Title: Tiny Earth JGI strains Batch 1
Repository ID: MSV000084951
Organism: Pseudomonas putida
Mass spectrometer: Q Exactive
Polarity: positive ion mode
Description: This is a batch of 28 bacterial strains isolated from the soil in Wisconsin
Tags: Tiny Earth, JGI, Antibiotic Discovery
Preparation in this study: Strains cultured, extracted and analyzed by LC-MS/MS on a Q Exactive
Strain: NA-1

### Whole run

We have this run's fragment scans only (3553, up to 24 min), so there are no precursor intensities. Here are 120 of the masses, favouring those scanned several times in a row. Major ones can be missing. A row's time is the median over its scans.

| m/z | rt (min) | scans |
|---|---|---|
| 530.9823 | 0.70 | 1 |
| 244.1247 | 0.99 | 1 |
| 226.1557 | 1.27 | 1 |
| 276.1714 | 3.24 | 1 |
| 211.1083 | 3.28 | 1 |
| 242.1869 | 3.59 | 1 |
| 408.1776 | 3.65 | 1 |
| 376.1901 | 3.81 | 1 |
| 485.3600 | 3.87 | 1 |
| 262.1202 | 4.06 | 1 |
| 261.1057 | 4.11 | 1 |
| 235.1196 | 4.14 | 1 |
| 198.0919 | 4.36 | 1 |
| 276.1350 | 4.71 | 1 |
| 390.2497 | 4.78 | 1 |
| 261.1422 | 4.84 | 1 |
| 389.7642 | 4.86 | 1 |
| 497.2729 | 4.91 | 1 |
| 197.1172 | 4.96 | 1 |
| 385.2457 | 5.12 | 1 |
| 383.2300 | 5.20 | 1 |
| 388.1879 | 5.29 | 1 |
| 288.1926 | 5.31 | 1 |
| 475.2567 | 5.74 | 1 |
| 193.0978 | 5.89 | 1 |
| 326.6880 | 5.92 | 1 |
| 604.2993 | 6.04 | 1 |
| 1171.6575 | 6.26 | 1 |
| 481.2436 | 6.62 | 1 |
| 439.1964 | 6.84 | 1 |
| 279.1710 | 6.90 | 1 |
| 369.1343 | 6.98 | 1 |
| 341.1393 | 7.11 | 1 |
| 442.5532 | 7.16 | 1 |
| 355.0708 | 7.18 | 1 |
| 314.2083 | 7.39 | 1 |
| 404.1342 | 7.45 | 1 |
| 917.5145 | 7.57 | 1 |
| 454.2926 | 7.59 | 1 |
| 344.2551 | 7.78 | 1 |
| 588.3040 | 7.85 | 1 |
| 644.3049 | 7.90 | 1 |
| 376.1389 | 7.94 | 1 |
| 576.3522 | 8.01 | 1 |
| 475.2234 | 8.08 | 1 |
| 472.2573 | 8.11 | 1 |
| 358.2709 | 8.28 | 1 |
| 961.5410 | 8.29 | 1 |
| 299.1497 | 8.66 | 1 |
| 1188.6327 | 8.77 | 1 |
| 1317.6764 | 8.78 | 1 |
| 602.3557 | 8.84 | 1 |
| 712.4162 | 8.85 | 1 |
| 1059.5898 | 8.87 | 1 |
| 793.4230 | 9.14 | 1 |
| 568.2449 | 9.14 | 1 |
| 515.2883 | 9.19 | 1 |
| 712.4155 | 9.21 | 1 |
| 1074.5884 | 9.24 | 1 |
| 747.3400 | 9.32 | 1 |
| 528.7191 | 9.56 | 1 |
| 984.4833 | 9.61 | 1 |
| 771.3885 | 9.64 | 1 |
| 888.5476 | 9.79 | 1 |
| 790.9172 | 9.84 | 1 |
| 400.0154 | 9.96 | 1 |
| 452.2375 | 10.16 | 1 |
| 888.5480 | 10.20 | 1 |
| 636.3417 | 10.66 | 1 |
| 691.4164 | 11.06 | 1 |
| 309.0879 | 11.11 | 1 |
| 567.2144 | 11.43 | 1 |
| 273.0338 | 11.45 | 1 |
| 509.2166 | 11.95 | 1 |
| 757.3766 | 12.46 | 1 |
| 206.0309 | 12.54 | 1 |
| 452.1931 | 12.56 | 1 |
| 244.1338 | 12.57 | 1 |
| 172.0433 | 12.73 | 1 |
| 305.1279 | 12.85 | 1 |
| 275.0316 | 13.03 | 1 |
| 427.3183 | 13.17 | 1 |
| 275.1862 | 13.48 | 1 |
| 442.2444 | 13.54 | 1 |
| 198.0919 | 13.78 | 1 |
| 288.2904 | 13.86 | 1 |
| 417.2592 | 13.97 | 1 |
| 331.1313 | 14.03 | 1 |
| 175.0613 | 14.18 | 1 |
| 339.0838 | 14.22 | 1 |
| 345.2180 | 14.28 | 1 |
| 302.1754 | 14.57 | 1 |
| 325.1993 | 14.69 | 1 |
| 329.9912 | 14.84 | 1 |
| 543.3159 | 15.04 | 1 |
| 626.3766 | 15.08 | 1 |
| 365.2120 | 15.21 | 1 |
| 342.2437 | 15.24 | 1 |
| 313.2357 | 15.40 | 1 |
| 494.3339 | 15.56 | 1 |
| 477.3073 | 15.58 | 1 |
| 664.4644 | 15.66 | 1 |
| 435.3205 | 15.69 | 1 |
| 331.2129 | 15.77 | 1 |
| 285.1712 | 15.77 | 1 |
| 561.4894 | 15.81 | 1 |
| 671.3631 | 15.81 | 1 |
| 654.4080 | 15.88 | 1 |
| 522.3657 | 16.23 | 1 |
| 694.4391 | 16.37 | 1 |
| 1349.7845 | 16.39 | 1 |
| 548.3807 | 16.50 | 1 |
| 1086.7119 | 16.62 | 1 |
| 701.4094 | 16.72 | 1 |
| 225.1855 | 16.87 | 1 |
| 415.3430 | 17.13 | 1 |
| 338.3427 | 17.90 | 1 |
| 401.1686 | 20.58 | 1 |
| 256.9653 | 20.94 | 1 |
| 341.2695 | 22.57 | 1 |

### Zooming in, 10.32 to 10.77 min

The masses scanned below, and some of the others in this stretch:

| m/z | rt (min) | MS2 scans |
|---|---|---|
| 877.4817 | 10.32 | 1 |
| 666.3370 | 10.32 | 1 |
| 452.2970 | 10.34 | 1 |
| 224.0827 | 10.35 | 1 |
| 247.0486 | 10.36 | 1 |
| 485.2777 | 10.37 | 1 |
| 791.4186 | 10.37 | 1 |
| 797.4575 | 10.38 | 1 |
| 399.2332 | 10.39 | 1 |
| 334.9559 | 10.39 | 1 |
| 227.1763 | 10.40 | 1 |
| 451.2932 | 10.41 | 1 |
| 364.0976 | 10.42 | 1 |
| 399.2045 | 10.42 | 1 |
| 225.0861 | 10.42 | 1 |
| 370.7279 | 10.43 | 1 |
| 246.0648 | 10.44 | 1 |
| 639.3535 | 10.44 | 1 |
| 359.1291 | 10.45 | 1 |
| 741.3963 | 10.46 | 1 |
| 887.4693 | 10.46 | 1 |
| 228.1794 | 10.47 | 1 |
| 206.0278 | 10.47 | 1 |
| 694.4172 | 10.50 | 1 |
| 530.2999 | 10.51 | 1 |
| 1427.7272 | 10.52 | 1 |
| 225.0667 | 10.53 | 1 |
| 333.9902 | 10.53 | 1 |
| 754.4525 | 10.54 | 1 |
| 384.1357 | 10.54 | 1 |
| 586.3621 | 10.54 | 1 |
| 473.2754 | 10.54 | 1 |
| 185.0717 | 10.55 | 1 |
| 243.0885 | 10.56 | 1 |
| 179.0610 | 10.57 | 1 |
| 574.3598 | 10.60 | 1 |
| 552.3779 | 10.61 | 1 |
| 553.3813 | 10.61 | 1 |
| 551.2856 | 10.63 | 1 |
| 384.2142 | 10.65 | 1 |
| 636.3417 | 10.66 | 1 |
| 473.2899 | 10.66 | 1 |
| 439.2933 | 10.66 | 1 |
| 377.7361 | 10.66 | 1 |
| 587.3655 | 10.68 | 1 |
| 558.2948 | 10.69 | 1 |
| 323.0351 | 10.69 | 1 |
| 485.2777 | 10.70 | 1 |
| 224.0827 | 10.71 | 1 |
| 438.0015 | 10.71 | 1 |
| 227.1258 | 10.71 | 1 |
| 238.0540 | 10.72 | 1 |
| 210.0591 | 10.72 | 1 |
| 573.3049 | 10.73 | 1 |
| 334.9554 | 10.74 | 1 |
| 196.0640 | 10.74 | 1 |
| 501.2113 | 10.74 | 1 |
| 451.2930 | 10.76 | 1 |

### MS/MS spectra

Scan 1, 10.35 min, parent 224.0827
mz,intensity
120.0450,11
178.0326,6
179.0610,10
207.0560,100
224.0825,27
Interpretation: [M+H]+ of C13H9N3O; probably phenazine-1-carboxamide, NC(=O)c1cccc2nc3ccccc3nc12 or a near isomer. Estimated probability 0.71.
Ranked candidates for C13H9N3O [M+H]+: phenazine-1-carboxamide, NC(=O)c1cccc2nc3ccccc3nc12 0.30; none of these 0.70
Peaks: 120.0450: C7H6NO+; 179.0610: C12H7N2+ (loss of CH3NO); 207.0560: C13H7N2O+ (loss of NH3); 224.0825: C13H10N3O+ precursor

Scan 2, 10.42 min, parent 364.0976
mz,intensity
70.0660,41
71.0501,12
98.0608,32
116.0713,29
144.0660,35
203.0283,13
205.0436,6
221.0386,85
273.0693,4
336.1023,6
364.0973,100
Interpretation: Tentative composition C16H18N3O5S+. Estimated probability 0.57.
Peaks: 70.0660: C4H8N+; 71.0501: C4H7O+; 98.0608: C5H8NO+; 116.0713: C5H10NO2+; 144.0660: C6H10NO3+; 203.0283: C10H7N2OS+; 205.0436: C10H9N2OS+; 221.0386: C10H9N2O2S+; 336.1023: C15H18N3O4S+ (loss of CO); 364.0973: C16H18N3O5S+ precursor

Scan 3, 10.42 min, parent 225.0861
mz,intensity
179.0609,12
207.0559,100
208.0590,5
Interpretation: Tentatively phenazine-1-carboxamide, NC(=O)c1cccc2nc3ccccc3nc12 (C13H9N3O, [M+H]+). The selected precursor is its M+1 isotope peak. Estimated probability 0.54.

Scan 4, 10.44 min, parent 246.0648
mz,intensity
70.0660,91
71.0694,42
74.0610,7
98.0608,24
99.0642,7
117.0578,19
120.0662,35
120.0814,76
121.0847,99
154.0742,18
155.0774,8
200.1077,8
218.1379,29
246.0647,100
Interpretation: Comes out with scan 1, and the two masses fit one molecule, C13H9N3O, as [M+H]+ there and [M+Na]+ here. The ion is then C13H9N3NaO+.

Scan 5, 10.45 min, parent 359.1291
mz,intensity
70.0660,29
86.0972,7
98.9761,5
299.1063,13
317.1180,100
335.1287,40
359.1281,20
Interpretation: Mass differences fit C2H2O to 317.1180. Low-mass fragments fit 86.0972 C5H12N+. No formula scored well. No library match.

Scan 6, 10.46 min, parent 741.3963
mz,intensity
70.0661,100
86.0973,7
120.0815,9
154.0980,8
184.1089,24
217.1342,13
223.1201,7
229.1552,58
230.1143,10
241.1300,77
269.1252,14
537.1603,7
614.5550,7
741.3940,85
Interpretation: Low-mass fragments fit 154.0980 C7H12N3O+, 120.0815 C8H10N+, 86.0973 C5H12N+. No formula scored well. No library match.

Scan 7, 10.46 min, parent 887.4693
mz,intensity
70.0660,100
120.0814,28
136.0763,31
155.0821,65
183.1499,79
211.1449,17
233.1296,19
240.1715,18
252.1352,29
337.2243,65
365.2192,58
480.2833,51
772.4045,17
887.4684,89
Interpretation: C46H63N8O10+; most likely C46H62N8O10 as [M+H]+. No structure assigned. Estimated probability 0.94. Class: Carboxylic acids and derivatives.
Ranked candidates for C46H62N8O10 [M+H]+: CCC(C)C(NC(=O)C1CCCN1C(=O)CNC(=O)C1CCCN1C(=O)C(Cc1ccccc1)NC(=O)C1CCCN1C(=O)C(N)Cc1ccc(O)cc1)C(=O)N1CCCC1C(=O)O 0.49; CC(C)CC(NC(=O)C1CCCN1C(=O)CNC(=O)C1CCCN1C(=O)C(Cc1ccccc1)NC(=O)C1CCCN1C(=O)C(N)Cc1ccc(O)cc1)C(=O)N1CCCC1C(=O)O (in silico) 0.04; none of these 0.47
Peaks: 70.0660: C4H8N+; 120.0814: C8H10N+; 136.0763: C8H10NO+; 155.0821: C7H11N2O2+; 183.1499: C10H19N2O+; 211.1449: C11H19N2O2+; 233.1296: C13H17N2O2+; 240.1715: C12H22N3O2+; 252.1352: C12H18N3O3+; 772.4045: C41H54N7O8+; 887.4684: C46H63N8O10+ precursor

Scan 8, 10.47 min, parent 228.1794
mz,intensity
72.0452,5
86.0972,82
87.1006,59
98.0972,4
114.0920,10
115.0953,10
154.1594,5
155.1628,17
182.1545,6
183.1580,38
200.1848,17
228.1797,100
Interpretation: The ion is C12H23N2O2+. The selected precursor is its M+1 isotope peak.

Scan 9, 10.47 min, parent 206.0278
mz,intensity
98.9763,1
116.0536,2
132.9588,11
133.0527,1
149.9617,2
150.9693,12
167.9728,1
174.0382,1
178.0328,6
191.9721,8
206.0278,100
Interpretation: Likely inorganic or metal-containing ion. Estimated probability 0.80.

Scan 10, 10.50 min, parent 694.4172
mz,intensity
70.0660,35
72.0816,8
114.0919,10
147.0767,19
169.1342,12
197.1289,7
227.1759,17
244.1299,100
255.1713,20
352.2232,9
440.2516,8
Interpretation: Tentative composition C33H56N7O9+. Estimated probability 0.61.
Peaks: 70.0660: C4H8N+; 72.0816: C4H10N+; 114.0919: C6H12NO+; 147.0767: C5H11N2O3+; 169.1342: C9H17N2O+; 197.1289: C10H17N2O2+; 227.1759: C12H23N2O2+; 244.1299: C10H18N3O4+; 255.1713: C13H23N2O3+; 440.2516: C20H34N5O6+

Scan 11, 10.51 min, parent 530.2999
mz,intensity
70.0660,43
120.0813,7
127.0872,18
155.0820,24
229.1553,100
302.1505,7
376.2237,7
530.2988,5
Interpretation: C27H40N5O6+; most likely C27H39N5O6 as [M+H]+. No structure assigned. Estimated probability 0.99. Class: Polypeptides.
Ranked candidates for C27H39N5O6 [M+H]+: CCC(C)C(NC(=O)C1CCCN1C(=O)C(Cc1ccccc1)NC(=O)C1CCCN1C(=O)CN)C(=O)O 0.49; CC(C)CC(NC(=O)C1CCCN1C(=O)C(Cc1ccccc1)NC(=O)C1CCCN1C(=O)CN)C(=O)O 0.21; none of these 0.30
Peaks: 70.0660: C4H8N+; 120.0813: C8H10N+; 127.0872: C6H11N2O+; 155.0820: C7H11N2O2+; 229.1553: C11H21N2O3+; 302.1505: C16H20N3O3+; 376.2237: C20H30N3O4+; 530.2988: C27H40N5O6+ precursor

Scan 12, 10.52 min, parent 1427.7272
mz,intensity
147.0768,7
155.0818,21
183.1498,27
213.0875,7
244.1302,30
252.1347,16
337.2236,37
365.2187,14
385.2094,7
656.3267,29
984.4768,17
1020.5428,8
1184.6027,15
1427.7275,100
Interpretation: Low-mass fragments fit 155.0818 C7H11N2O2+, 147.0768 C5H11N2O3+. No formula scored well. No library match.

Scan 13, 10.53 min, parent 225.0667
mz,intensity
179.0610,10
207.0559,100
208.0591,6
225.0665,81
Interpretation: C13H8N2O2, seen as [M+H]+; assigned to phenazine-1-carboxylic acid, O=C(O)c1cccc2nc3ccccc3nc12. Estimated probability 0.95.
Ranked candidates for C13H8N2O2 [M+H]+: phenazine-1-carboxylic acid, O=C(O)c1cccc2nc3ccccc3nc12 0.95; none of these 0.05
Peaks: 179.0610: C12H7N2+ (loss of CH2O2); 207.0559: C13H7N2O+ (loss of H2O); 225.0665: C13H9N2O2+ precursor

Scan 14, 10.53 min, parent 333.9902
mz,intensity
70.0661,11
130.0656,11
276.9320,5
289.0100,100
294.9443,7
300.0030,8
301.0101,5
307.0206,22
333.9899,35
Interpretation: Low-mass fragments fit 130.0656 C9H8N+. Tentative formulas, best first: C15H13BrNOS+ 0.27. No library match.

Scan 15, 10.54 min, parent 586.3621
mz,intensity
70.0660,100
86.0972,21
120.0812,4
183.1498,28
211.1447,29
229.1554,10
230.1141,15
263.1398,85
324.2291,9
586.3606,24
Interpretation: C31H48N5O6+; most likely C31H47N5O6 as [M+H]+. No structure assigned. Estimated probability 0.98.
Ranked candidates for C31H47N5O6 [M+H]+: CC(C)CC(N)C(=O)N1CCCC1C(=O)NC(CC(C)C)C(=O)N1CCCC1C(=O)NC(Cc1ccccc1)C(=O)O 0.27; CCC(C)C(NC(=O)C1CCCN1C(=O)C(N)CC(C)C)C(=O)N1CCCC1C(=O)NC(Cc1ccccc1)C(=O)O (in silico) 0.06; CCC(C)C(N)C(=O)N1CCCC1C(=O)NC(CC(C)C)C(=O)N1CCCC1C(=O)NC(Cc1ccccc1)C(=O)O (in silico) 0.03; none of these 0.64
Peaks: 70.0660: C4H8N+; 86.0972: C5H12N+; 120.0812: C8H10N+; 183.1498: C10H19N2O+; 211.1447: C11H19N2O2+; 229.1554: C11H21N2O3+; 230.1141: C9H16N3O4+; 263.1398: C14H19N2O3+; 324.2291: C17H30N3O3+; 586.3606: C31H48N5O6+ precursor

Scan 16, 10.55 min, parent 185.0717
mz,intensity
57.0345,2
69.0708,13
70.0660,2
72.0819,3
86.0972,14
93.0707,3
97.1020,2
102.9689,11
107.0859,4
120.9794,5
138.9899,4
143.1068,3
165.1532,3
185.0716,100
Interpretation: Low-mass fragments fit 107.0859 C8H11+, 97.1020 C7H13+, 93.0707 C7H9+. No formula scored well. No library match.

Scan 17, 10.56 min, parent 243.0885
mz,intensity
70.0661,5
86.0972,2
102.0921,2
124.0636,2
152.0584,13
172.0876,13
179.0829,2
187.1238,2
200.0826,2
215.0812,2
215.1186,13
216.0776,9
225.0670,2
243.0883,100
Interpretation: The ion is C12H11N4O2+. Estimated probability 0.93. Class: Pteridines and derivatives.
Peaks: 124.0636: C6H8N2O+•; 152.0584: C7H8N2O2+•; 172.0876: C10H10N3+ (loss of C2HNO2); 200.0826: C11H10N3O+ (loss of HNCO); 216.0776: C11H10N3O2+ (loss of HCN); 243.0883: C12H11N4O2+ precursor

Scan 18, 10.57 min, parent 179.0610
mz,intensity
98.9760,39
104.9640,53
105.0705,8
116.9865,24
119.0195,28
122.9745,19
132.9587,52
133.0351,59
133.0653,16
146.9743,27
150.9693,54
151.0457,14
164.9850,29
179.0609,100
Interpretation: Tentative composition C12H7N2+. May be an in-source fragment. Much of the strong signal is not assigned to this ion.

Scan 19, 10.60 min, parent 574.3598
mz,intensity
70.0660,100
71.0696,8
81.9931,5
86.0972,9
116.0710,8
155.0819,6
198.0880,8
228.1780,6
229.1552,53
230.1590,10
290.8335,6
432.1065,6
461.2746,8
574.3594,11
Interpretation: C28H49N5NaO6+; most likely C28H49N5O6 as [M+Na]+. No structure assigned. Another ion of the same compound would help confirm this. Estimated probability 0.81.
Peaks: 70.0660: C4H8N+; 81.9931: C3NO2+; 86.0972: C5H12N+; 116.0710: C5H10NO2+; 155.0819: C7H11N2O2+; 198.0880: C8H12N3O3+; 229.1552: C11H21N2O3+; 461.2746: C22H38N4NaO5+; 574.3594: C28H49N5NaO6+ precursor

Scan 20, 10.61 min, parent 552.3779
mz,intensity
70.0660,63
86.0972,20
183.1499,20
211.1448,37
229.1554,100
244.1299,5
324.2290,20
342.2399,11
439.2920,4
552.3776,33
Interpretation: C28H50N5O6+; most likely C28H49N5O6 as [M+H]+. No structure assigned. Estimated probability 0.96.
Ranked candidates for C28H49N5O6 [M+H]+: CC(C)CC(N)C(=O)N1CCCC1C(=O)NC(CC(C)C)C(=O)N1CCCC1C(=O)NC(CC(C)C)C(=O)O 0.20; CCC(C)C(N)C(=O)N1CCCC1C(=O)NC(C(=O)N1CCCC1C(=O)NC(C(=O)O)C(C)CC)C(C)CC (in silico) 0.10; none of these 0.70
Peaks: 70.0660: C4H8N+; 86.0972: C5H12N+; 183.1499: C10H19N2O+; 211.1448: C11H19N2O2+; 229.1554: C11H21N2O3+; 244.1299: C10H18N3O4+; 324.2290: C17H30N3O3+; 342.2399: C17H32N3O4+; 439.2920: C22H39N4O5+; 552.3776: C28H50N5O6+ precursor

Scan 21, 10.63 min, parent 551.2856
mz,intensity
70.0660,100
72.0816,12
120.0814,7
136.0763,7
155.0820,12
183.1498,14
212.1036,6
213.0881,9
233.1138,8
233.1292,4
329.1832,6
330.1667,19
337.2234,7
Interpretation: Low-mass fragments fit 155.0820 C7H11N2O2+, 136.0763 C8H10NO+, 120.0814 C8H10N+, 72.0816 C4H10N+. No formula scored well. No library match.

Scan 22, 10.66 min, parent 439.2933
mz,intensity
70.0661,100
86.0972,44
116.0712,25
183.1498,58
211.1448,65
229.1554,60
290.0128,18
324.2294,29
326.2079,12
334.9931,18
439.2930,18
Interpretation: C22H39N4O5+; most likely C22H38N4O5 as [M+H]+. No structure assigned. Estimated probability 0.97. Class: Polypeptides.
Ranked candidates for C22H38N4O5 [M+H]+: CC(C)CC(N)C(=O)N1CCCC1C(=O)N1CCCC1C(=O)NC(CC(C)C)C(=O)O 0.04; CCC(C)C(NC(=O)C1CCCN1C(=O)C1CCCN1C(=O)C(N)CC(C)C)C(=O)O (in silico) 0.04; CCC(C)C(N)C(=O)N1CCCC1C(=O)N1CCCC1C(=O)NC(C(=O)O)C(C)CC (in silico) 0.03; CCC(C)C(N)C(=O)N1CCCC1C(=O)N1CCCC1C(=O)NC(CC(C)C)C(=O)O (in silico) 0.03; none of these 0.86
Peaks: 70.0661: C4H8N+; 86.0972: C5H12N+; 116.0712: C5H10NO2+; 183.1498: C10H19N2O+; 211.1448: C11H19N2O2+; 229.1554: C11H21N2O3+; 324.2294: C17H30N3O3+; 326.2079: C16H28N3O4+; 439.2930: C22H39N4O5+ precursor

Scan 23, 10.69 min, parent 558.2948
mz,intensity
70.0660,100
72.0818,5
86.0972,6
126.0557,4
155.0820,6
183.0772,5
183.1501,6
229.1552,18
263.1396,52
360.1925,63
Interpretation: C28H40N5O7+; most likely C28H39N5O7 as [M+H]+. No structure assigned. Estimated probability 0.98.
Peaks: 70.0660: C4H8N+; 72.0818: C4H10N+; 86.0972: C5H12N+; 126.0557: C6H8NO2+; 155.0820: C7H11N2O2+; 183.0772: C8H11N2O3+; 183.1501: C10H19N2O+; 229.1552: C11H21N2O3+; 263.1396: C14H19N2O3+; 360.1925: C19H26N3O4+

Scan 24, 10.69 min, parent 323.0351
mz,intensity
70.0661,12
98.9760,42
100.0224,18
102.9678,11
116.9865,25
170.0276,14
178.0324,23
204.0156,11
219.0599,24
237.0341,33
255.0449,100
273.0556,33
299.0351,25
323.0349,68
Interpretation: Mass differences fit C3H2O3 to 237.0341. No formula scored well. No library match.

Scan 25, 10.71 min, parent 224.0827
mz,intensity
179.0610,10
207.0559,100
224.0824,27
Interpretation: [M+H]+ of C13H9N3O; probably phenazine-1-carboxamide, NC(=O)c1cccc2nc3ccccc3nc12 or a near isomer. Estimated probability 0.71.
Ranked candidates for C13H9N3O [M+H]+: phenazine-1-carboxamide, NC(=O)c1cccc2nc3ccccc3nc12 0.30; none of these 0.70
Peaks: 179.0610: C12H7N2+ (loss of CH3NO); 207.0559: C13H7N2O+ (loss of NH3); 224.0824: C13H10N3O+ precursor

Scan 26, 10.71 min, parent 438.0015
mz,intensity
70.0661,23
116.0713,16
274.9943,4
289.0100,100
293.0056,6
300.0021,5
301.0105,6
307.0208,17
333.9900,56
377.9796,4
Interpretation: Low-mass fragments fit 116.0713 C5H10NO2+. No formula scored well. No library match.

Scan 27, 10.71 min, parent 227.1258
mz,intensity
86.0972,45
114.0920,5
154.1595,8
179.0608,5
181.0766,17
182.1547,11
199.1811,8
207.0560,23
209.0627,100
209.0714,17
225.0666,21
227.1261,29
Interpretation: Low-mass fragments fit 86.0972 C5H12N+. Commonly read as 86.0972 (leucine or isoleucine immonium), though other structures fit. No formula scored well. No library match.

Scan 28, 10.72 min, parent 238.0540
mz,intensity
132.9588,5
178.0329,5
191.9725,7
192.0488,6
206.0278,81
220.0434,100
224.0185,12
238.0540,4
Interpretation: C11H12NO3S+; most likely C11H11NO3S as [M+H]+. No structure assigned. Estimated probability 0.75.
Ranked candidates for C11H11NO3S [M+H]+: 2-(4-oxo-3,5-dihydro-2H-1,5-benzothiazepin-3-yl)acetic acid, O=C(O)CC1CSc2ccccc2NC1=O 0.09; COC(=O)Cc1cc(OC)cc2scnc12 (in silico) 0.06; 3-(1,3-benzothiazol-2-yl)-3-methoxypropanoic acid, COC(CC(=O)O)c1nc2ccccc2s1 0.03; none of these 0.82
Peaks: 178.0329: C9H8NOS+ (loss of C2H4O2); 192.0488: C10H10NOS+ (loss of CH2O2); 206.0278: C10H8NO2S+ (loss of CH4O); 220.0434: C11H10NO2S+ (loss of H2O); 238.0540: C11H12NO3S+ precursor

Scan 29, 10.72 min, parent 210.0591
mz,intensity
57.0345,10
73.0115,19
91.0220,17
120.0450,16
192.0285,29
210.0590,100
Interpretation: The ion is C10H12NO2S+. Estimated probability 1.00. Class: Phenols.
Peaks: 57.0345: C3H5O+; 73.0115: C3H5S+; 91.0220: C3H7OS+; 120.0450: C7H6NO+ (loss of C3H6OS); 210.0590: C10H12NO2S+ precursor

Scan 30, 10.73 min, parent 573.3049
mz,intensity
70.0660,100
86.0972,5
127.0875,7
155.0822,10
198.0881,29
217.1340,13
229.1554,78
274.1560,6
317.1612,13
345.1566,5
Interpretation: C28H41N6O7+; most likely C28H40N6O7 as [M+H]+. No structure assigned. Estimated probability 0.96.
Peaks: 70.0660: C4H8N+; 86.0972: C5H12N+; 127.0875: C6H11N2O+; 155.0822: C7H11N2O2+; 198.0881: C8H12N3O3+; 217.1340: C13H17N2O+; 229.1554: C11H21N2O3+; 274.1560: C15H20N3O2+; 345.1566: C17H21N4O4+

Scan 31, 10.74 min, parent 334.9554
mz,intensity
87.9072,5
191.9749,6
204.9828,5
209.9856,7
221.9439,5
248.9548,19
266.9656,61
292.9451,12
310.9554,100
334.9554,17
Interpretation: Likely inorganic or metal-containing ion. Estimated probability 0.80.

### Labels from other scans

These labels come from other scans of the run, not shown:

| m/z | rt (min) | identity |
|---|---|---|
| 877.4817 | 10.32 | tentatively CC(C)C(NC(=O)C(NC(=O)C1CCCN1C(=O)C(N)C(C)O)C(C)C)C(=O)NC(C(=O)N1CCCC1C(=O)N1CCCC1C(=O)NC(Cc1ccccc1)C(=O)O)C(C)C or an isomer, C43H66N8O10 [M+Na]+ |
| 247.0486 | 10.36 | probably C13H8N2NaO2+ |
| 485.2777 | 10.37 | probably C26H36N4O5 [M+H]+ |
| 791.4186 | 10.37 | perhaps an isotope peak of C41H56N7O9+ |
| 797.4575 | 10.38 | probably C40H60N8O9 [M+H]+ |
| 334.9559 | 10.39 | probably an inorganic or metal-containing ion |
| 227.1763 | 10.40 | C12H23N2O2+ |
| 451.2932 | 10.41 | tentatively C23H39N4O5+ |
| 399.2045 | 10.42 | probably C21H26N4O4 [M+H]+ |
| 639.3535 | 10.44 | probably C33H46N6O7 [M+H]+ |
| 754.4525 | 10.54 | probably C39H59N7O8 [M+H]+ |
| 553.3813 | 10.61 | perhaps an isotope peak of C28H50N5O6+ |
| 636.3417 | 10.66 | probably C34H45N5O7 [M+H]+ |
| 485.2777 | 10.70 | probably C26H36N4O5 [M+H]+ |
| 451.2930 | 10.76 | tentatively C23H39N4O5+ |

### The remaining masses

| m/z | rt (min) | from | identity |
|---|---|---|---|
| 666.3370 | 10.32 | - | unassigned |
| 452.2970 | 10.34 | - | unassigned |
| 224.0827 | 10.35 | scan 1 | likely phenazine-1-carboxamide or an isomer, C13H9N3O [M+H]+ |
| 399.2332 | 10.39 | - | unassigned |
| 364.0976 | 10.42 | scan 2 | tentatively C16H18N3O5S+ |
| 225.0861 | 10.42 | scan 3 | perhaps an isotope peak of C13H10N3O+ |
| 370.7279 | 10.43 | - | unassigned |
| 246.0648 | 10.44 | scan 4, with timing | probably [M+Na]+ of the molecule that gives 224.0827 (likely phenazine-1-carboxamide or an isomer) |
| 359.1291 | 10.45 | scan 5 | unassigned |
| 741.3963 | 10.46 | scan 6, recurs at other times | unassigned (perhaps background, or a peak's tail) |
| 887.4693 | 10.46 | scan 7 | probably C46H62N8O10 [M+H]+ |
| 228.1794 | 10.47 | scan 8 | perhaps an isotope peak of C12H23N2O2+ |
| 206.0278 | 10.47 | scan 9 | probably an inorganic or metal-containing ion |
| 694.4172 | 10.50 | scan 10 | tentatively C33H56N7O9+ |
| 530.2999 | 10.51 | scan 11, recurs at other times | probably C27H39N5O6 [M+H]+ (perhaps background, or a peak's tail) |
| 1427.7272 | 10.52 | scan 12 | unassigned |
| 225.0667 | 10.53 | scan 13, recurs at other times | phenazine-1-carboxylic acid, C13H8N2O2 [M+H]+ (perhaps background, or a peak's tail) |
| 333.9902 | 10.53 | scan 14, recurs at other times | unassigned (perhaps background, or a peak's tail) |
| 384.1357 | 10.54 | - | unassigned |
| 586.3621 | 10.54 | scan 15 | probably C31H47N5O6 [M+H]+ |
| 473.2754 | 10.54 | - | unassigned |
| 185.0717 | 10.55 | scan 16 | unassigned |
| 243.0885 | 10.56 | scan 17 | C12H11N4O2+ |
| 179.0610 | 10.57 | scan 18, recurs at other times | tentatively C12H7N2+ (the spectrum may be mixed) (perhaps background, or a peak's tail) |
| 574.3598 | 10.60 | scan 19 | probably C28H49N5O6 [M+Na]+ |
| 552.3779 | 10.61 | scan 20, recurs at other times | probably C28H49N5O6 [M+H]+ (perhaps background, or a peak's tail) |
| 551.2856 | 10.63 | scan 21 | unassigned |
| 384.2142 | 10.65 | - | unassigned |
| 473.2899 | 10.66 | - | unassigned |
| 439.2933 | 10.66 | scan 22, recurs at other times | probably C22H38N4O5 [M+H]+ (perhaps background, or a peak's tail) |
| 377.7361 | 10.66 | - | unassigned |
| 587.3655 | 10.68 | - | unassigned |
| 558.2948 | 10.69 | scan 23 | probably C28H39N5O7 [M+H]+ |
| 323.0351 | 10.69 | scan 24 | unassigned |
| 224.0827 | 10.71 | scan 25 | likely phenazine-1-carboxamide or an isomer, C13H9N3O [M+H]+ |
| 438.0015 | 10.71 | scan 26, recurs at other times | unassigned (perhaps background, or a peak's tail) |
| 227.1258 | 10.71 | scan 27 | unassigned |
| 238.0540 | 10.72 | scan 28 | probably C11H11NO3S [M+H]+ |
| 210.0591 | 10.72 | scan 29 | C10H12NO2S+ |
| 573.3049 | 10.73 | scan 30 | probably C28H40N6O7 [M+H]+ |
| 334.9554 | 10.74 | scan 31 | probably an inorganic or metal-containing ion |
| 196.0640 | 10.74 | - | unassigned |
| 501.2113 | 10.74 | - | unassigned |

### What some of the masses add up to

- At 10.35 min, 2 masses probably come from one molecule, likely phenazine-1-carboxamide or an isomer (C13H9N3O): 224.0827 [M+H]+ and 246.0648 [M+Na]+.